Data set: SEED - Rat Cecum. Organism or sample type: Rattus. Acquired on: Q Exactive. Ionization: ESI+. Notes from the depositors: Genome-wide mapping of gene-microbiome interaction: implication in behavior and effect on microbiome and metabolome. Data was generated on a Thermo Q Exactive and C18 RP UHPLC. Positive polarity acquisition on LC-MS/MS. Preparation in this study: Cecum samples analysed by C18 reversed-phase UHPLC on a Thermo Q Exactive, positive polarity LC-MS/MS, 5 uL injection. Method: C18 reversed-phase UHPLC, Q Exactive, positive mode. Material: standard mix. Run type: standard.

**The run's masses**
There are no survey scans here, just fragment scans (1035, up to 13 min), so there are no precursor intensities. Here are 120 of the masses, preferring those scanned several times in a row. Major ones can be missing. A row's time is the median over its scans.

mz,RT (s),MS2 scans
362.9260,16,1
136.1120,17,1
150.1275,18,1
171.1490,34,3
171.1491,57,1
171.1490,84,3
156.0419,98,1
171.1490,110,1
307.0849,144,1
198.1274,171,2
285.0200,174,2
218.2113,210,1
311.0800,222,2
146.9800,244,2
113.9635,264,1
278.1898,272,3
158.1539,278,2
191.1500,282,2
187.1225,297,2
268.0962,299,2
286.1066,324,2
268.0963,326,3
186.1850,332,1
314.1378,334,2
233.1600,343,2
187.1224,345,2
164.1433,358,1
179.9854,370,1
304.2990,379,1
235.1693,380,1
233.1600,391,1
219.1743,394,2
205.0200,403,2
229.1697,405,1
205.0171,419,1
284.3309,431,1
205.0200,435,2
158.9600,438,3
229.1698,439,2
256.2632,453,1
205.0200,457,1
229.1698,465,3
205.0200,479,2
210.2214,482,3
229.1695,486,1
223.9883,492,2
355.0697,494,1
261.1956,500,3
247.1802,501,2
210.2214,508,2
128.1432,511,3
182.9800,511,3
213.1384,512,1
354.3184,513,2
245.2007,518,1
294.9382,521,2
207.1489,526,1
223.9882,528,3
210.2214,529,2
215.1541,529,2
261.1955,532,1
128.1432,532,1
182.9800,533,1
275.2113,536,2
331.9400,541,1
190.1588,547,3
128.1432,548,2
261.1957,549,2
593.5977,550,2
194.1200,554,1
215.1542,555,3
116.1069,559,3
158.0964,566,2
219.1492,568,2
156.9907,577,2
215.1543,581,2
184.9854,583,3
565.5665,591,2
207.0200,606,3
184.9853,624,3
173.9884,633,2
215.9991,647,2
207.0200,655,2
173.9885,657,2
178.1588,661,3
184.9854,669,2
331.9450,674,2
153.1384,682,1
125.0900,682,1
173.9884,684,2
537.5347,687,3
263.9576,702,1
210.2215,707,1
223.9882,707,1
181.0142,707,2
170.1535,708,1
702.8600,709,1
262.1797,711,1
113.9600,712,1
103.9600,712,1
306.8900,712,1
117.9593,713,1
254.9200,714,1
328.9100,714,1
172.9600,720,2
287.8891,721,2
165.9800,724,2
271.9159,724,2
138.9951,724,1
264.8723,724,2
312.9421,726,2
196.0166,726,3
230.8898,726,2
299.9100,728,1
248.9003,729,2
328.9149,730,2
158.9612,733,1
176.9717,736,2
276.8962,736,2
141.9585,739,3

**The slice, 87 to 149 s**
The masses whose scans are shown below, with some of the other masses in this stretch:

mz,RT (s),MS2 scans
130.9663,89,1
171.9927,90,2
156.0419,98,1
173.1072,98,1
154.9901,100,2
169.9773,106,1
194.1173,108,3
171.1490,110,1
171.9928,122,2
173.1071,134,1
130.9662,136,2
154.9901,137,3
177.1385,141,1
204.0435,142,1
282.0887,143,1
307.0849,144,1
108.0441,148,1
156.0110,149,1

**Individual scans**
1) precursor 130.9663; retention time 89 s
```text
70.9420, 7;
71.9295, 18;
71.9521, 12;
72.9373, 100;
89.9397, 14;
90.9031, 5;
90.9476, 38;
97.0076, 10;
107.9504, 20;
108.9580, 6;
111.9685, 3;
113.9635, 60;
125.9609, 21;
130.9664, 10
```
Reads as inorganic or metal-containing ion.

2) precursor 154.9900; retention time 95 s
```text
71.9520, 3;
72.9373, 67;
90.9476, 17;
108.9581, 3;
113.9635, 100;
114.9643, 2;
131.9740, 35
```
Reads as inorganic or metal-containing ion.

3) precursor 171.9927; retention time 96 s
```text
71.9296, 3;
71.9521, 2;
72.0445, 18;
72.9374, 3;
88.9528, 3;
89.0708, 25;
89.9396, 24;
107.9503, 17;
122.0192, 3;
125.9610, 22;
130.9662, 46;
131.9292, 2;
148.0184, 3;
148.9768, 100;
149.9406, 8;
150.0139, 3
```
Reads as inorganic or metal-containing ion.

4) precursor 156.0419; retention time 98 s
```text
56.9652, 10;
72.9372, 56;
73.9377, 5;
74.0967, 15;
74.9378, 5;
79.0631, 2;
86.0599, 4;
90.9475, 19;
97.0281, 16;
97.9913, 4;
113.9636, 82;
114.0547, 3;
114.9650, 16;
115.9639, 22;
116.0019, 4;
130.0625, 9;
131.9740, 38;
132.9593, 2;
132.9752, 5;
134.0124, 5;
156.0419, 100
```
Ion formula C8H7NNaO+; adduct and structure open. Another ion of the same compound would help confirm this. Much of the strong signal is not assigned to this ion.

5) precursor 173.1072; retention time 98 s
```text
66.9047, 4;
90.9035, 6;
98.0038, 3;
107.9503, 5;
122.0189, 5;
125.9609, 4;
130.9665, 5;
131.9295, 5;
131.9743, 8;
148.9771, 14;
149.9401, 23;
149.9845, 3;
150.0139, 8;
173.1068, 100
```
Reads as inorganic or metal-containing ion.

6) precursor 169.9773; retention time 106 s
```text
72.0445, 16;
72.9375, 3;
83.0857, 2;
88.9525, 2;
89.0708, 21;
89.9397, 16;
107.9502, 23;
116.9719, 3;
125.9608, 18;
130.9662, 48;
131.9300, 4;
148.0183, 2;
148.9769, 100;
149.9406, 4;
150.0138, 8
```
Reads as inorganic or metal-containing ion.

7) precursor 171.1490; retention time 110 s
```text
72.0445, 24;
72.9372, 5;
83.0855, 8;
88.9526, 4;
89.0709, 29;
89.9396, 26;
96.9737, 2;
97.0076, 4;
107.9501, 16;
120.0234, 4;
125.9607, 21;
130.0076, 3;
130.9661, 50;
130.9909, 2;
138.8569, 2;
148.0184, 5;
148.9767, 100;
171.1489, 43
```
Tentative composition C9H19N2O+. Much of the strong signal is not assigned to this ion.

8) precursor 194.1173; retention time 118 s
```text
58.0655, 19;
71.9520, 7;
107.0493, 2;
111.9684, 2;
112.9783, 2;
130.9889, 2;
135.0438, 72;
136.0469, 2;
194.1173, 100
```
[M]+ of C11H16NO2; best candidate, uncertain: (4-carboxyphenyl)methyl-trimethylazanium, C[N+](C)(C)Cc1ccc(C(=O)O)cc1.
Chance of each structure for C11H16NO2 [M]+:
(4-carboxyphenyl)methyl-trimethylazanium, C[N+](C)(C)Cc1ccc(C(=O)O)cc1 0.57
(3-carboxyphenyl)methyl-trimethylazanium, C[N+](C)(C)Cc1cccc(C(=O)O)c1 0.06
none of these 0.37
Annotated peaks:
194.1173: C11H16NO2+ precursor
135.0438: C8H7O2+
58.0655: C3H8N+

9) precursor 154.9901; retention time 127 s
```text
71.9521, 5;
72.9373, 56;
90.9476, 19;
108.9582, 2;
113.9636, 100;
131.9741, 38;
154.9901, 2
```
Reads as inorganic or metal-containing ion.

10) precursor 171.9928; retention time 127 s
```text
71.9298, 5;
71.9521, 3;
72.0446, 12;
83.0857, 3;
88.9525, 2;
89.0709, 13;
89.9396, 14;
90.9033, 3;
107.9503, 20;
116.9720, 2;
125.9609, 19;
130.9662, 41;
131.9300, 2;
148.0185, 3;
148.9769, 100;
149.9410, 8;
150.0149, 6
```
Reads as inorganic or metal-containing ion.

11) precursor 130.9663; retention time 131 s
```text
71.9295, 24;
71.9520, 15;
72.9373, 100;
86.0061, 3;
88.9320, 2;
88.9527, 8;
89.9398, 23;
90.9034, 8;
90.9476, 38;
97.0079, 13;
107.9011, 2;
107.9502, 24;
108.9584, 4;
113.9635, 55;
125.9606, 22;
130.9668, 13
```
Reads as inorganic or metal-containing ion.

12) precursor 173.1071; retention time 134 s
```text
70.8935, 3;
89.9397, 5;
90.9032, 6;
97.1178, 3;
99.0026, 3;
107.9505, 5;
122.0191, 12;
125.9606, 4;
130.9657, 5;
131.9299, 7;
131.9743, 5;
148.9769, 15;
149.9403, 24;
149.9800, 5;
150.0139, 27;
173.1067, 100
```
Reads as inorganic or metal-containing ion. This scan alone may not settle the call.

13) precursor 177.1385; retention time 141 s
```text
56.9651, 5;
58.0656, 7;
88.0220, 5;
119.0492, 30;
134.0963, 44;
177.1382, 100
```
Ion C11H17N2+, likely [M+H]+ of C11H16N2; structure open.
Chance of each structure for C11H16N2 [M+H]+:
1-(3-Methylphenyl)piperazine, Cc1cccc(N2CCNCC2)c1 0.20
1-(4-methylphenyl)piperazine, Cc1ccc(N2CCNCC2)cc1 0.05
Ortho-Methylphenylpiperazine, Cc1ccccc1N1CCNCC1 0.03
1-methyl-3-phenylpiperazine, CN1CCNC(c2ccccc2)C1 0.03
none of these 0.69
Annotated peaks:
177.1382: C11H17N2+ precursor
134.0963: C9H12N+
58.0656: C3H8N+

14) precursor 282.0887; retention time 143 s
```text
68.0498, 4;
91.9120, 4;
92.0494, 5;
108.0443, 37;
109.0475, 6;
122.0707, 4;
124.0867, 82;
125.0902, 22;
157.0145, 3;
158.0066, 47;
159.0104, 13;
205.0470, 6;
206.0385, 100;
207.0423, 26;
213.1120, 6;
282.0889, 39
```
No confident match or formula.

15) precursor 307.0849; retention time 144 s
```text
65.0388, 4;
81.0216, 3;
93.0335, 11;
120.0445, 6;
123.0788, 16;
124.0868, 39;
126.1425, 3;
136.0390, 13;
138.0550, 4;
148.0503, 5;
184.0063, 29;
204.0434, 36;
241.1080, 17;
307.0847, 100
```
Likely Cc1cc(C)nc(NS(=O)(=O)c2ccc(NC=O)cc2)n1 (C13H14N4O3S, [M+H]+). Likely class: Benzene and substituted derivatives.
Chance of each structure for C13H14N4O3S [M+H]+:
Cc1cc(C)nc(NS(=O)(=O)c2ccc(NC=O)cc2)n1 0.73
none of these 0.27
Annotated peaks:
307.0847: C13H15N4O3S+ precursor
241.1080: C13H13N4O+
204.0434: C6H10N3O3S+
184.0063: C7H6NO3S+ from *S(=O)(=O)c1ccc(NC=O)cc1
148.0503: C7H6N3O+
138.0550: C7H8NO2+
136.0390: C7H6NO2+
124.0868: C6H10N3+ from *Nc1nc(C)cc(C)n1
123.0788: C6H9N3+•
120.0445: C7H6NO+ from *c1ccc(NC=O)cc1
93.0335: C6H5O+
65.0388: C5H5+

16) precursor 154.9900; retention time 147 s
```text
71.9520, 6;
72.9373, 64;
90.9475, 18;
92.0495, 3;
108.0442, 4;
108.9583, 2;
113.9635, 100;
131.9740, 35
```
Reads as inorganic or metal-containing ion.

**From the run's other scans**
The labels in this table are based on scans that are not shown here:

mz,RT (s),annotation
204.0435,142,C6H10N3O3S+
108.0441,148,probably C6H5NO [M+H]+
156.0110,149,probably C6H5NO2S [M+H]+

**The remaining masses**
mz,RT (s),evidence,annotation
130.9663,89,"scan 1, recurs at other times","probably an inorganic or metal-containing ion (perhaps background, or a peak's tail)"
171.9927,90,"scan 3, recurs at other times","probably an inorganic or metal-containing ion (perhaps background, or a peak's tail)"
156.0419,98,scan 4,probably C8H7NNaO+ (the spectrum may be mixed)
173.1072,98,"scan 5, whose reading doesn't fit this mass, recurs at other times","no label (perhaps background, or a peak's tail)"
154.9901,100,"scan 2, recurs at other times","probably an inorganic or metal-containing ion (perhaps background, or a peak's tail)"
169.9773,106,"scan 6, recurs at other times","probably an inorganic or metal-containing ion (perhaps background, or a peak's tail)"
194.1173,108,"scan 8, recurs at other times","tentatively (4-carboxyphenyl)methyl-trimethylazanium, C11H16NO2 [M]+, usually a lab contaminant (perhaps background, or a peak's tail)"
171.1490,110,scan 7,tentatively C9H19N2O+ (the spectrum may be mixed)
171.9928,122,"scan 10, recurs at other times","probably an inorganic or metal-containing ion (perhaps background, or a peak's tail)"
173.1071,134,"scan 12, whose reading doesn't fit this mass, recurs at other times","no label (perhaps background, or a peak's tail)"
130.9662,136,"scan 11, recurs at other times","probably an inorganic or metal-containing ion (perhaps background, or a peak's tail)"
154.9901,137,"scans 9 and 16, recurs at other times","probably an inorganic or metal-containing ion (perhaps background, or a peak's tail)"
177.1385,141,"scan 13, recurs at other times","probably C11H16N2 [M+H]+ (perhaps background, or a peak's tail)"
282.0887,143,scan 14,no label
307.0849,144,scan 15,"likely Cc1cc(C)nc(NS(=O)(=O)c2ccc(NC=O)cc2)n1, C13H14N4O3S [M+H]+"